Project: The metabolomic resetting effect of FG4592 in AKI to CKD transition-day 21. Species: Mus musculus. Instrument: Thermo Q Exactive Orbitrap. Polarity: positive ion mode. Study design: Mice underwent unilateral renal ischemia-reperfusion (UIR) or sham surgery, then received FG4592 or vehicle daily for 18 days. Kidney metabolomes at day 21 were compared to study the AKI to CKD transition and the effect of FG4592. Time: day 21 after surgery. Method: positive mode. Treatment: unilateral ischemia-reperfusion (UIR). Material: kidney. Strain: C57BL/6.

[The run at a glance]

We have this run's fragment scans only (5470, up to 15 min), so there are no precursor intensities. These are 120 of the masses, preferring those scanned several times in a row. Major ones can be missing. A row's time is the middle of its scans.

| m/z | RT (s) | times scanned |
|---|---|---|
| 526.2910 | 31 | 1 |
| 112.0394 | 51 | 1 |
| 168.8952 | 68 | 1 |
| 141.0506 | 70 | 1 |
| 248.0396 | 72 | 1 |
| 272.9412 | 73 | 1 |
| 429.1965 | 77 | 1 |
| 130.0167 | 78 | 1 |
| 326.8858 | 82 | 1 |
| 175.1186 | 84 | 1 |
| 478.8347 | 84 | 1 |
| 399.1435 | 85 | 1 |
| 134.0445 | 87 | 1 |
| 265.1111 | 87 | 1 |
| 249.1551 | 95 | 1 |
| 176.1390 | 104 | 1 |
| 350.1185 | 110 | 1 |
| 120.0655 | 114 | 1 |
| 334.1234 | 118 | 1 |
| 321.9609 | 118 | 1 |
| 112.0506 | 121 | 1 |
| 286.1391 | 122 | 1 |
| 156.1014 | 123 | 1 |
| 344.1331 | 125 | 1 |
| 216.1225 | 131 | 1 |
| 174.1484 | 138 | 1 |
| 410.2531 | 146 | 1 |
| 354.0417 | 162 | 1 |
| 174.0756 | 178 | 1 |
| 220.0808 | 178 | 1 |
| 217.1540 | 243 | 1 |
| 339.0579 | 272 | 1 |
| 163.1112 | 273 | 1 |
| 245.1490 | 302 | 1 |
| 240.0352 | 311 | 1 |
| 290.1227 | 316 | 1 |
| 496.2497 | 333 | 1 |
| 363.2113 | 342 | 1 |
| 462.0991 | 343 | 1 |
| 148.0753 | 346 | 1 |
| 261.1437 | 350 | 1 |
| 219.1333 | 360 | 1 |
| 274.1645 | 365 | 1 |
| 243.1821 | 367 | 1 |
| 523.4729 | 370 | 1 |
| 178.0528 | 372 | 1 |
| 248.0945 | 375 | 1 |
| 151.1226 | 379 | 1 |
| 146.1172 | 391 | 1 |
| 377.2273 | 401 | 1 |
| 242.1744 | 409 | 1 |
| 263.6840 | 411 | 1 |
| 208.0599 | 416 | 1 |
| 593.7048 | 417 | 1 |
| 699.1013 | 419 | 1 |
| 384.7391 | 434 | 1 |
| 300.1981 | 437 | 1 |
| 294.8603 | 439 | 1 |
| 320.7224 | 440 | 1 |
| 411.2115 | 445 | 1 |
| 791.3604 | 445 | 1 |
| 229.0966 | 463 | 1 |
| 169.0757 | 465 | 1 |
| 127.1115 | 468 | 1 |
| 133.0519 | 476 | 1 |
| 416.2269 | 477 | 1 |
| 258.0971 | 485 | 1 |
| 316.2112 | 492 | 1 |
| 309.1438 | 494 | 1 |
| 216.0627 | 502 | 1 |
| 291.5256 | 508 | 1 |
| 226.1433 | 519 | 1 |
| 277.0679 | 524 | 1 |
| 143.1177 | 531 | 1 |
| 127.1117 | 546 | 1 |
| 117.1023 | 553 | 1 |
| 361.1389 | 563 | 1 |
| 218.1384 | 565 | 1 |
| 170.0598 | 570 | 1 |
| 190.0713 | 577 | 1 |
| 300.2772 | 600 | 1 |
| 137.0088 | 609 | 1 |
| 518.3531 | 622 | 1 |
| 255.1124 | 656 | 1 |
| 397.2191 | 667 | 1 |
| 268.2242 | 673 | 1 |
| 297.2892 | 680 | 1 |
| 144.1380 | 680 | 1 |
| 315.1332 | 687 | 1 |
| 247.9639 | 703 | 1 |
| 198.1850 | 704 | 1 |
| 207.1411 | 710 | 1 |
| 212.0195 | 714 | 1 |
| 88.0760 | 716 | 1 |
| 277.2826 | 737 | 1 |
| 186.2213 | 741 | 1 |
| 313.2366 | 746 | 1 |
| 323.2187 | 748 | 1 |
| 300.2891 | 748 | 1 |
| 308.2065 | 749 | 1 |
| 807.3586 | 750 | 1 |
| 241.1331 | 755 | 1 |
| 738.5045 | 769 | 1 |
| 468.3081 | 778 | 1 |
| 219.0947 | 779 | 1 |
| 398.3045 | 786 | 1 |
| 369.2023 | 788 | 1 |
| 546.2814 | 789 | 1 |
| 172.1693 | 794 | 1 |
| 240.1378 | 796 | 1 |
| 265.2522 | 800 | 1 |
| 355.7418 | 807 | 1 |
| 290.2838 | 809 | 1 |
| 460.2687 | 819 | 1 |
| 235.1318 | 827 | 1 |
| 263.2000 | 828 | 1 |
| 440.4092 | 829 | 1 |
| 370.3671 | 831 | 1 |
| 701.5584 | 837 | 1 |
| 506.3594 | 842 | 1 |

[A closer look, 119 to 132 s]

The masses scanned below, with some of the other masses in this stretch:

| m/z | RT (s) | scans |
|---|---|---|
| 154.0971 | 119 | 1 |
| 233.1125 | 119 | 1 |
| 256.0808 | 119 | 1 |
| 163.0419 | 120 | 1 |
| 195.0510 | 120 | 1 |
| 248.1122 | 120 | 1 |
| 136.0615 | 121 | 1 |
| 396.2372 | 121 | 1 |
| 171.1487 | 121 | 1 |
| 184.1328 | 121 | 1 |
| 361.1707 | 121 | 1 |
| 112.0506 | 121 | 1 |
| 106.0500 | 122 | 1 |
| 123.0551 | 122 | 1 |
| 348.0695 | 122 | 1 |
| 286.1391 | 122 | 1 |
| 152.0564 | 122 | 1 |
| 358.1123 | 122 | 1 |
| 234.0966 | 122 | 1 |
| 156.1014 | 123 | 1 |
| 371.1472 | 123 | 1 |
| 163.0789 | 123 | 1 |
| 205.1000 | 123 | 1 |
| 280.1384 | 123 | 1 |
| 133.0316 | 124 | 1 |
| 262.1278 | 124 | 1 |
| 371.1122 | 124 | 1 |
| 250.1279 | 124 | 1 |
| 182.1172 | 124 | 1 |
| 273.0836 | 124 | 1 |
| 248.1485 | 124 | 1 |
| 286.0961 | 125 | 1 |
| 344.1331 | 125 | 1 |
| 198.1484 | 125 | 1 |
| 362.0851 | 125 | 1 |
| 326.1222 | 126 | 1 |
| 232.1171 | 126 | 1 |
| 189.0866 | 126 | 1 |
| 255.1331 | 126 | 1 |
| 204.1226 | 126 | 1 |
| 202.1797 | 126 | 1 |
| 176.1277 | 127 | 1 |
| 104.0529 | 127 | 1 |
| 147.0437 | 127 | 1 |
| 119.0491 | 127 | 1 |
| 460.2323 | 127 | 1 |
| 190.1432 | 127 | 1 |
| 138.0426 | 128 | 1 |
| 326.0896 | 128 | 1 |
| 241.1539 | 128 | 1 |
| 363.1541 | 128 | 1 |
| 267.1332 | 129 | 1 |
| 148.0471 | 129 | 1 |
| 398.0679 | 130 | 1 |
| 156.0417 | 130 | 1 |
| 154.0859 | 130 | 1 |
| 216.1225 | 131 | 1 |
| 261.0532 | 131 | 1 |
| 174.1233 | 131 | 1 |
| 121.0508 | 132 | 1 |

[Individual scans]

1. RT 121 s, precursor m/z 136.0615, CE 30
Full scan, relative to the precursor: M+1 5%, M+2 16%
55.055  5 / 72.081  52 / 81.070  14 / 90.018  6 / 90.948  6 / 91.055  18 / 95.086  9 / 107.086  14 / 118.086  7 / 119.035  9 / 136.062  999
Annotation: Best ion formula, uncertain: C5H6N5+. A better scan would help confirm this.

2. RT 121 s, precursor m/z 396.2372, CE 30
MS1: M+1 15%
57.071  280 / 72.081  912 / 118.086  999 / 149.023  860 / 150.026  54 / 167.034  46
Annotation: Formula candidates: C21H34NO6+ 0.89. Assuming C21H34NO6+: peaks explained: 167.034 C8H7O4+, 149.023 C8H5O3+, 118.086 C5H12NO2+, 72.081 C4H10N+, 57.071 C4H9+.

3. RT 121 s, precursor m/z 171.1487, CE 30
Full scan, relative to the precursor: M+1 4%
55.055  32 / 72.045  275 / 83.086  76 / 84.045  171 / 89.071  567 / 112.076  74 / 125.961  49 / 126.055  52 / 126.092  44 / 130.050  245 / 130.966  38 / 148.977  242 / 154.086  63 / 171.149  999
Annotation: Best ion formula, uncertain: C9H19N2O+.
Annotated peaks:
  55.055 C4H7+
  72.045 C3H6NO+
  83.086 C6H11+
  84.045 C4H6NO+
  89.071 C3H9N2O+
  112.076 C6H10NO+
  126.092 C7H12NO+
  171.149 precursor
Possible structures for C9H18N2O [M+H]+ (probability):
  3-Cyclohexyl-1,1-dimethylurea, CN(C)C(=O)NC1CCCCC1, p=39%
  not listed, p=61%

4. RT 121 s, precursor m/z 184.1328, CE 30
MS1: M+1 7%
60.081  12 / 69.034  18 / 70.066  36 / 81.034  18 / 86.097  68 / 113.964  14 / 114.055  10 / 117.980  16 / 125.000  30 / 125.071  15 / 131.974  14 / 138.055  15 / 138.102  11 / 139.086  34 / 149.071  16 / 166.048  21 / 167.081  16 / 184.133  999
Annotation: The ion is C10H18NO2+.

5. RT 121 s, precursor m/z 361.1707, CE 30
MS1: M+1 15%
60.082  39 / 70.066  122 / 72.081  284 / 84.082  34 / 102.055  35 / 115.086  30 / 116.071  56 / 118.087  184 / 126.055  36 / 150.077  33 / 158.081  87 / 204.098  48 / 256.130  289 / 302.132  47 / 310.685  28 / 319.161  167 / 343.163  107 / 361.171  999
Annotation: Best ion formula, uncertain: C14H25N4O7+.
Annotated peaks:
  60.082 C3H10N+
  70.066 C4H8N+
  72.081 C4H10N+
  84.082 C5H10N+
  102.055 C4H8NO2+
  115.086 C5H11N2O+
  116.071 C5H10NO2+
  118.087 C5H12NO2+
  126.055 C6H8NO2+
  158.081 C7H12NO3+
  204.098 C7H14N3O4+
  256.130 C11H18N3O4+
  319.161 C12H23N4O6+
  343.163 C14H23N4O6+
  361.171 precursor

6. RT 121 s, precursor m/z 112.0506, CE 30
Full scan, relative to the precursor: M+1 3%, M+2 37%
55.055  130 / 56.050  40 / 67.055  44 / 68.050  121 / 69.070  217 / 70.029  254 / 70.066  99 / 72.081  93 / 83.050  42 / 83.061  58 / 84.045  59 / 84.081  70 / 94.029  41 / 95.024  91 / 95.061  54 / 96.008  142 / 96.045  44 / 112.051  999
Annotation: The ion is C4H6N3O+. A better scan would help confirm this.

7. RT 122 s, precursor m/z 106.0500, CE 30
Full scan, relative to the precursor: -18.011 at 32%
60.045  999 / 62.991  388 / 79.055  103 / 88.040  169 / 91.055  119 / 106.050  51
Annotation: [M+H]+ of C3H7NO3; probably SERINE, NC(CO)C(=O)O or a near isomer. Likely class: Carboxylic acids and derivatives.
Annotated peaks:
  60.045 C2H6NO+
  88.040 C3H6NO2+
  106.050 precursor
Possible structures for C3H7NO3 [M+H]+ (probability):
  SERINE, NC(CO)C(=O)O, p=40%
  not listed, p=60%

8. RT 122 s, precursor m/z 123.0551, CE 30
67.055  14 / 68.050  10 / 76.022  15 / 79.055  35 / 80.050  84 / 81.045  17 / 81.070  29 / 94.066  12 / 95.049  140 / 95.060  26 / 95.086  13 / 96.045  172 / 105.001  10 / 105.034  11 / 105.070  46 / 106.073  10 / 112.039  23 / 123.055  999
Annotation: [M+H]+ of C6H6N2O; best candidate, uncertain: Nicotinamide, NC(=O)c1cccnc1. Likely class: Pyridines and derivatives.
Annotated peaks:
  67.055 C5H7+
  68.050 C4H6N+
  80.050 C5H6N+
  81.045 C4H5N2+
  95.060 C5H7N2+
  96.045 C5H6NO+
  123.055 precursor
Possible structures for C6H6N2O [M+H]+ (probability):
  Nicotinamide, NC(=O)c1cccnc1, p=65%
  not listed, p=35%

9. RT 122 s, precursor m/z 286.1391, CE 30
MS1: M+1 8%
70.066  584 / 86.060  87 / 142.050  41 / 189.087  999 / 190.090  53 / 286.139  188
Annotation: [M+H]+ of C12H19N3O5; probably O=C(O)CNC(=O)C1CC(O)CN1C(=O)C1CCCN1 or a near isomer. Likely class: Carboxylic acids and derivatives.
Annotated peaks:
  70.066 C4H8N+
  86.060 C4H8NO+
  142.050 C6H8NO3+
  189.087 C7H13N2O4+
  286.139 precursor

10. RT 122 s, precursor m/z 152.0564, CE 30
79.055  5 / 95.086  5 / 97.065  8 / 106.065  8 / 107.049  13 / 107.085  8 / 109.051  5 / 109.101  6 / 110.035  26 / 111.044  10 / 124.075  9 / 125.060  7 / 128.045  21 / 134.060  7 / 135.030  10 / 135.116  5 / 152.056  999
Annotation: The ion is C5H6N5O+.

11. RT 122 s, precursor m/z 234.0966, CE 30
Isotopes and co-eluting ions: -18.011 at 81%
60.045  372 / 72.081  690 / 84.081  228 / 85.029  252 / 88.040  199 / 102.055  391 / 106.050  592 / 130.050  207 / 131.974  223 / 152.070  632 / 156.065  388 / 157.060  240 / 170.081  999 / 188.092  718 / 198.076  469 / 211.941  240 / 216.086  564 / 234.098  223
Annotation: Likely formula C9H15NO6 ([M+H]+, ion C9H16NO6+).
Annotated peaks:
  60.045 C2H6NO+
  72.081 C4H10N+
  84.081 C5H10N+
  85.029 C4H5O2+
  88.040 C3H6NO2+
  102.055 C4H8NO2+
  106.050 C3H8NO3+
  130.050 C5H8NO3+
  152.070 C8H10NO2+
  156.065 C7H10NO3+
  170.081 C8H12NO3+
  188.092 C8H14NO4+
  198.076 C9H12NO4+
  216.086 C9H14NO5+
  234.098 precursor
Possible structures for C9H15NO6 [M+H]+ (probability):
  6-[[(1S)-1-carboxy-2-hydroxyethyl]amino]-6-oxohexanoic acid, O=C(O)CCCCC(=O)NC(CO)C(=O)O (in silico), p=5%
  CC(CC(=O)O)CC(=O)NC(CO)C(=O)O (in silico), p=5%
  not listed, p=90%

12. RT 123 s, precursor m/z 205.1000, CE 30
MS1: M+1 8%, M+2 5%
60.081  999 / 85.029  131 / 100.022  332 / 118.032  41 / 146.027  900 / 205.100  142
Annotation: Best ion formula, uncertain: C8H17N2O2S+. Likely class: Carboxylic acids and derivatives.
Annotated peaks:
  60.081 C3H10N+
  85.029 C4H5O2+
  100.022 C4H6NS+
  118.032 C4H8NOS+
  146.027 C5H8NO2S+
  205.100 precursor
Possible structures for C8H17N2O2S [M]+ (probability):
  C[N+](C)(C)CC1NC(C(=O)O)CS1 (in silico), p=17%
  not listed, p=83%

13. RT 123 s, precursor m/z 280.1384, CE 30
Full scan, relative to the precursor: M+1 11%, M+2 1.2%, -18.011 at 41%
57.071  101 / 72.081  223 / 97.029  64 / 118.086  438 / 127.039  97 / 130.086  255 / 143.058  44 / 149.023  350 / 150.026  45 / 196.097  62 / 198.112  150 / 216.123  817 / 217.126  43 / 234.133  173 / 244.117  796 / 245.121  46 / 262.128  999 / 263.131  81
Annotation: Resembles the [M+H]+ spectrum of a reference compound (CC(C)CC(NC(C=O)C(O)C(O)C(O)CO)C(=O)O, m/z 294.1547); the precursor differs by -CH2. Ion C11H22NO7+, neutral C11H21NO7. The link is tentative.
Annotated peaks:
  57.071 C4H9+
  72.081 C4H10N+
  97.029 C5H5O2+
  118.086 C5H12NO2+
  127.039 C6H7O3+
  196.097 C10H14NO3+
  198.112 C10H16NO3+
  216.123 C10H18NO4+
  234.133 C10H20NO5+
  244.117 C11H18NO5+
  262.128 C11H20NO6+

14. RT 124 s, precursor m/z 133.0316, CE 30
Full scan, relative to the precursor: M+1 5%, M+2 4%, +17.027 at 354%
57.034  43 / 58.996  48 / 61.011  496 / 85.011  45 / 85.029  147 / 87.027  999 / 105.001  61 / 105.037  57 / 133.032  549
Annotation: The ion is C5H9O2S+. Likely class: Lactones.
Annotated peaks:
  57.034 C3H5O+
  58.996 C2H3S+
  61.011 C2H5S+
  85.011 C4H5S+
  85.029 C4H5O2+
  87.027 C4H7S+
  105.001 C3H5O2S+
  105.037 C4H9OS+
  133.032 precursor

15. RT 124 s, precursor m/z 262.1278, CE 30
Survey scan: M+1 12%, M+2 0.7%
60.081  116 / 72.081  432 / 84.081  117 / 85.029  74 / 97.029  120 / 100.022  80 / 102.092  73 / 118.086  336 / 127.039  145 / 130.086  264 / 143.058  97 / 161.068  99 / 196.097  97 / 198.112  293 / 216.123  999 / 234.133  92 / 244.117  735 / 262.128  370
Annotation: Comes out with scan 13, and together they fit one molecule, C11H21NO7, as [M+H]+ there and [M+H-H2O]+ here. The ion is then C11H20NO6+.
Annotated peaks:
  60.081 C3H10N+
  72.081 C4H10N+
  84.081 C5H10N+
  85.029 C4H5O2+
  97.029 C5H5O2+
  102.092 C5H12NO+
  118.086 C5H12NO2+
  127.039 C6H7O3+
  130.086 C6H12NO2+
  196.097 C10H14NO3+
  198.112 C10H16NO3+
  216.123 C10H18NO4+
  234.133 C10H20NO5+
  244.117 C11H18NO5+
  262.128 precursor

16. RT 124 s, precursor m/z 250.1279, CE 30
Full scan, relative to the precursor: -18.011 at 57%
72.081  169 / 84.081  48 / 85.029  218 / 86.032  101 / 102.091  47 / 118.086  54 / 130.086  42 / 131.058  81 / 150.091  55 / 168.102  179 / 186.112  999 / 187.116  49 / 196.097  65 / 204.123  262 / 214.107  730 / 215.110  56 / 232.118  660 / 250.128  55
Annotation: Likely formula C10H19NO6 ([M+H]+, ion C10H20NO6+). Likely class: Carboxylic acids and derivatives.
Annotated peaks:
  72.081 C4H10N+
  84.081 C5H10N+
  85.029 C4H5O2+
  102.091 C5H12NO+
  118.086 C5H12NO2+
  130.086 C6H12NO2+
  150.091 C9H12NO+
  168.102 C9H14NO2+
  186.112 C9H16NO3+
  196.097 C10H14NO3+
  204.123 C9H18NO4+
  214.107 C10H16NO4+
  232.118 C10H18NO5+
  250.128 precursor
Possible structures for C10H19NO6 [M+H]+ (probability):
  CC(C)C(NCC1(O)OCC(O)C1O)C(=O)O (in silico), p=14%
  CC(C)C(NCC(=O)C(O)C(O)CO)C(=O)O, p=13%
  O=C(O)CCCCNCC1(O)OCC(O)C1O, p=4%
  not listed, p=69%

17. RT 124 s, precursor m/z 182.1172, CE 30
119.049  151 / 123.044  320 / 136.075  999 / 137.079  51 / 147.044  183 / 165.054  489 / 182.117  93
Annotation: Likely formula C10H15NO2 ([M+H]+, ion C10H16NO2+).
Annotated peaks:
  119.049 C8H7O+
  123.044 C7H7O2+
  136.075 C8H10NO+
  182.117 precursor
Possible structures for C10H15NO2 [M+H]+ (probability):
  Etilefrine, CCNCC(O)c1cccc(O)c1, p=38%
  not listed, p=62%

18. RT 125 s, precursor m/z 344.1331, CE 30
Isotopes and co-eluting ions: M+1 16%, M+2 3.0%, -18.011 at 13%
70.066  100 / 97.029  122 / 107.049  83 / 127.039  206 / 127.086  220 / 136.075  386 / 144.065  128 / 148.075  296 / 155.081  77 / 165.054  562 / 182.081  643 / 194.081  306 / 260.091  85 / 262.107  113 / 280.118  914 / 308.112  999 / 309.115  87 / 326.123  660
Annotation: [M+H]+ of C15H21NO8; probably N-Fructosyl tyrosine, O=C(O)C(Cc1ccc(O)cc1)NCC1(O)OC(CO)C(O)C1O or a near isomer. Likely class: Carboxylic acids and derivatives.
Annotated peaks:
  70.066 C4H8N+
  97.029 C5H5O2+
  107.049 C7H7O+
  127.039 C6H7O3+
  136.075 C8H10NO+
  144.065 C6H10NO3+
  148.075 C9H10NO+
  165.054 C9H9O3+
  182.081 C9H12NO3+
  194.081 C10H12NO3+
  260.091 C14H14NO4+
  262.107 C14H16NO4+
  280.118 C14H18NO5+
  308.112 C15H18NO6+
  326.123 C15H20NO7+
Possible structures for C15H21NO8 [M+H]+ (probability):
  N-Fructosyl tyrosine, O=C(O)C(Cc1ccc(O)cc1)NCC1(O)OC(CO)C(O)C1O, p=23%
  N-(1-deoxy-fructopyranos-1-yl)-tyrosine betaine, O=C(O)C(Cc1ccc(O)cc1)NCC1(O)OCC(O)C(O)C1O, p=15%
  O=C(O)C(Cc1ccc(O)cc1)NCC(=O)C(O)C(O)C(O)CO, p=3%
  not listed, p=59%

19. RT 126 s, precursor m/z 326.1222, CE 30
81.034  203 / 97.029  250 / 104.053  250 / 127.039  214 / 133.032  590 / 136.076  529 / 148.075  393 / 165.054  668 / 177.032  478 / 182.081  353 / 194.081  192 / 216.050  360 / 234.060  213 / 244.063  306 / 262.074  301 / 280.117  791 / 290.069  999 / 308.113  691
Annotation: Comes out with scan 18, and the two masses fit one molecule, C15H21NO8, as [M+H]+ there and [M+H-H2O]+ here. So this ion is probably C15H20NO7+.
Annotated peaks:
  81.034 C5H5O+
  97.029 C5H5O2+
  127.039 C6H7O3+
  136.076 C8H10NO+
  148.075 C9H10NO+
  165.054 C9H9O3+
  182.081 C9H12NO3+
  194.081 C10H12NO3+
  216.050 C8H10NO6+
  234.060 C8H12NO7+
  280.117 C14H18NO5+
  308.113 C15H18NO6+
Possible structures for C15H21NO8 [M+H-H2O]+ (probability):
  N-Fructosyl tyrosine, O=C(O)C(Cc1ccc(O)cc1)NCC1(O)OC(CO)C(O)C1O, p=13%
  O=C(O)C(Cc1ccc(O)cc1)NCC(=O)C(O)C(O)C(O)CO, p=6%
  N-(1-deoxy-fructopyranos-1-yl)-tyrosine betaine, O=C(O)C(Cc1ccc(O)cc1)NCC1(O)OCC(O)C(O)C1O, p=5%
  not listed, p=76%

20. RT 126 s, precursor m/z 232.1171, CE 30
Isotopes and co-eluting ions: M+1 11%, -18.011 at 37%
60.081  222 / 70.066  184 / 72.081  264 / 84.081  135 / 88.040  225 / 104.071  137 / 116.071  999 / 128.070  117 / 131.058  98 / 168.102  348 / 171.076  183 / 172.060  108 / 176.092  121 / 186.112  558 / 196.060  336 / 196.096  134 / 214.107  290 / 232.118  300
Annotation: Appears at about the same time as scan 16, and the two masses fit one molecule, C10H19NO6, as [M+H]+ there and [M+H-H2O]+ here. So this ion is probably C10H18NO5+.
Annotated peaks:
  60.081 C3H10N+
  70.066 C4H8N+
  72.081 C4H10N+
  84.081 C5H10N+
  88.040 C3H6NO2+
  104.071 C4H10NO2+
  116.071 C5H10NO2+
  128.070 C6H10NO2+
  168.102 C9H14NO2+
  172.060 C7H10NO4+
  176.092 C7H14NO4+
  186.112 C9H16NO3+
  196.096 C10H14NO3+
  214.107 C10H16NO4+
  232.118 precursor

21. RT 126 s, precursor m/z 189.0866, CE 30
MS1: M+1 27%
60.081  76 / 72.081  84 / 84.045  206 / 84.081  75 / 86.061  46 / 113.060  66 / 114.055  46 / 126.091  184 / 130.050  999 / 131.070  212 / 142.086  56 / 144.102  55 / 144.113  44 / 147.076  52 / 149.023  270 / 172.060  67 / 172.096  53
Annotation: Small ions: 147.076 C5H11N2O3+, 131.070 C6H11O3+, 130.050 C5H8NO3+, 126.091 C7H12NO+, 113.060 C6H9O2+, 84.081 C5H10N+, 84.045 C4H6NO+, 72.081 C4H10N+, 60.081 C3H10N+. Often a marker: 84.045 (glutamate or glutamine fragment); isomers are possible.

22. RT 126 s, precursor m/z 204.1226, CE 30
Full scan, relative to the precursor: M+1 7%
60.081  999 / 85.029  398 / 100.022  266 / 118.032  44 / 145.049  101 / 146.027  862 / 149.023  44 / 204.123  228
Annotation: The ion is C9H18NO4+.
Annotated peaks:
  60.081 C3H10N+
  85.029 C4H5O2+
  145.049 C6H9O4+
  204.123 precursor

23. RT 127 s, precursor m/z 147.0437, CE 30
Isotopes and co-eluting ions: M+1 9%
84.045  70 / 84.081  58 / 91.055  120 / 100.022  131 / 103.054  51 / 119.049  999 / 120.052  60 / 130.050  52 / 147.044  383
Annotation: The ion is C9H7O2+. Possibly formed in the source.
Annotated peaks:
  91.055 C7H7+
  103.054 C8H7+
  119.049 C8H7O+
  147.044 precursor

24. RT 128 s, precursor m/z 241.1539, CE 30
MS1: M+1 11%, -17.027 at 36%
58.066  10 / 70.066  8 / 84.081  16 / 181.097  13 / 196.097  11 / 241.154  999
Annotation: The ion is C12H21N2O3+.
Annotated peaks:
  58.066 C3H8N+
  70.066 C4H8N+
  84.081 C5H10N+
  181.097 C9H13N2O2+
  196.097 C10H14NO3+
  241.154 precursor

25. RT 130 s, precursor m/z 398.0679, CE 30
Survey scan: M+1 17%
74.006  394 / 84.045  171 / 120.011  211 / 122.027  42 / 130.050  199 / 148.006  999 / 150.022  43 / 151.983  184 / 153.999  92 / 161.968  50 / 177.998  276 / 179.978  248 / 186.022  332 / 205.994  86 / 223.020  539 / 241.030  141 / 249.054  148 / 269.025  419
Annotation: Likely formula C12H19N3O8S2 ([M+H]+, ion C12H20N3O8S2+). Likely class: Carboxylic acids and derivatives.
Annotated peaks:
  74.006 C2H4NS+
  84.045 C4H6NO+
  120.011 C3H6NO2S+
  122.027 C3H8NO2S+
  130.050 C5H8NO3+
  148.006 C4H6NO3S+
  150.022 C4H8NO3S+
  186.022 C7H8NO3S+
  249.054 C8H13N2O5S+
  269.025 C7H13N2O5S2+
Possible structures for C12H19N3O8S2 [M+H]+ (probability):
  NC(CCC(=O)NC(CSSCC(NC=O)C(=O)O)C(=O)O)C(=O)O (in silico), p=15%
  not listed, p=85%

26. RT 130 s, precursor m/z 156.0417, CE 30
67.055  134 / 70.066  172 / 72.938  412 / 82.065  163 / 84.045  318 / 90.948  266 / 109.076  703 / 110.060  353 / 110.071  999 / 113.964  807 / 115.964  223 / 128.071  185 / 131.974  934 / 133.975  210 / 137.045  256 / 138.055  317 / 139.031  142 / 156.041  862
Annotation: Small ions: 84.045 C4H6NO+. Often a marker: 84.045 (glutamate or glutamine fragment); isomers are possible. The spectrum may be mixed.

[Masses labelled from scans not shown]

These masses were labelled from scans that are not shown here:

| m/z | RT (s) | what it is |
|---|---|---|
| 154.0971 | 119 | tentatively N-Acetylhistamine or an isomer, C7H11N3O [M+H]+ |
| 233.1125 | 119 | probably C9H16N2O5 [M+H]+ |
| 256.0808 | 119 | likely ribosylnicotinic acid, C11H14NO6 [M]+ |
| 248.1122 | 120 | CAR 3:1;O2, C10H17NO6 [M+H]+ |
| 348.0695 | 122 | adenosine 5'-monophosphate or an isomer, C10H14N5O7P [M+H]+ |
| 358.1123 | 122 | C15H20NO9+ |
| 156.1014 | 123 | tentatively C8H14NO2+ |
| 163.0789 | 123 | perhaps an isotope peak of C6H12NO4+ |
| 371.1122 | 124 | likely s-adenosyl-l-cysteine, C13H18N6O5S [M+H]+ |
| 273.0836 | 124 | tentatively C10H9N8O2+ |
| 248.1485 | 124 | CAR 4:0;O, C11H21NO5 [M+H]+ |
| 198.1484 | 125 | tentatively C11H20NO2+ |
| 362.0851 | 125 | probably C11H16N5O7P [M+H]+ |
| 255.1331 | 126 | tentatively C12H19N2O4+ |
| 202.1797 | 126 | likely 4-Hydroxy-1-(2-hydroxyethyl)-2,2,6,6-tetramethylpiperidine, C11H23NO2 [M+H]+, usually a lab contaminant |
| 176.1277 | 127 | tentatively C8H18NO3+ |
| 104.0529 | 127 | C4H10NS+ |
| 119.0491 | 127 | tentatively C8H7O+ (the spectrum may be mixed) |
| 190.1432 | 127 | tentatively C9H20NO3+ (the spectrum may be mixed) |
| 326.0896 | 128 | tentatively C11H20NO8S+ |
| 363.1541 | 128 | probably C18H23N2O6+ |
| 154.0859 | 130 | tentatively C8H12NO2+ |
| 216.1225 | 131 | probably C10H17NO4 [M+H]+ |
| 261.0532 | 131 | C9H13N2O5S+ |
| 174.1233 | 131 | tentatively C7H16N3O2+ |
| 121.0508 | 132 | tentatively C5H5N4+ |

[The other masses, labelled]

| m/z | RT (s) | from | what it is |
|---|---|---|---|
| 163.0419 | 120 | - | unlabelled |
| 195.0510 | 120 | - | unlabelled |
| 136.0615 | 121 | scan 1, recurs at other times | tentatively C5H6N5+ (perhaps background, or a peak's tail) |
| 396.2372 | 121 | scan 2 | unlabelled |
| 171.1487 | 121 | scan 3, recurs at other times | tentatively C9H19N2O+ (perhaps background, or a peak's tail) |
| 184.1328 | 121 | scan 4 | probably C10H18NO2+ |
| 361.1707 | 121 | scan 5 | tentatively C14H25N4O7+ |
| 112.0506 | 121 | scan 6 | probably C4H6N3O+ |
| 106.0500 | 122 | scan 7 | likely SERINE or an isomer, C3H7NO3 [M+H]+ |
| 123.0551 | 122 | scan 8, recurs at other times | tentatively Nicotinamide, C6H6N2O [M+H]+ (perhaps background, or a peak's tail) |
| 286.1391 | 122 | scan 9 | likely O=C(O)CNC(=O)C1CC(O)CN1C(=O)C1CCCN1 or an isomer, C12H19N3O5 [M+H]+ |
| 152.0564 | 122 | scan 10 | probably C5H6N5O+ |
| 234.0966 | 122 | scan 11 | probably C9H15NO6 [M+H]+ |
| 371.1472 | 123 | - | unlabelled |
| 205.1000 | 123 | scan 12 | tentatively C8H17N2O2S+ |
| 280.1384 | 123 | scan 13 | probably C11H21NO7 [M+H]+ |
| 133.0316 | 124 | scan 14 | C5H9O2S+ |
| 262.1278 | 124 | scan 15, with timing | probably [M+H-H2O]+ of the molecule that gives 280.1384 (C11H21NO7) |
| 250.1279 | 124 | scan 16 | probably C10H19NO6 [M+H]+ |
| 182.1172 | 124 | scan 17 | probably C10H15NO2 [M+H]+ |
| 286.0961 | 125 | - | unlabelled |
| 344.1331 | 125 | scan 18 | likely N-Fructosyl tyrosine or an isomer, C15H21NO8 [M+H]+ |
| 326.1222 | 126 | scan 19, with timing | probably [M+H-H2O]+ of the molecule that gives 344.1331 (likely N-Fructosyl tyrosine or an isomer) |
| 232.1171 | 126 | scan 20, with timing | probably [M+H-H2O]+ of the molecule that gives 250.1279 (C10H19NO6) |
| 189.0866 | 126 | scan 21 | unlabelled |
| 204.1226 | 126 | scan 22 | C9H18NO4+ |
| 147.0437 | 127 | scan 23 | C9H7O2+ |
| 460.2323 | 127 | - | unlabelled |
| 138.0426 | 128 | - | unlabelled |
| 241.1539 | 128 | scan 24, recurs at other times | C12H21N2O3+ (perhaps background, or a peak's tail) |
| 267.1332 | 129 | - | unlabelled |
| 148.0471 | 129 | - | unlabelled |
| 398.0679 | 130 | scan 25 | probably C12H19N3O8S2 [M+H]+ |
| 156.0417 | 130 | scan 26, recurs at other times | unlabelled (perhaps background, or a peak's tail) |

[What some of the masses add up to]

- At 123 s, 2 masses probably come from one molecule, C11H21NO7: 280.1384 [M+H]+ and 262.1278 [M+H-H2O]+.
- At 124 s, 2 masses probably come from one molecule, C10H19NO6: 250.1279 [M+H]+ and 232.1171 [M+H-H2O]+.
- At 125 s, 2 masses probably come from one molecule, likely N-Fructosyl tyrosine or an isomer (C15H21NO8): 344.1331 [M+H]+ and 326.1222 [M+H-H2O]+.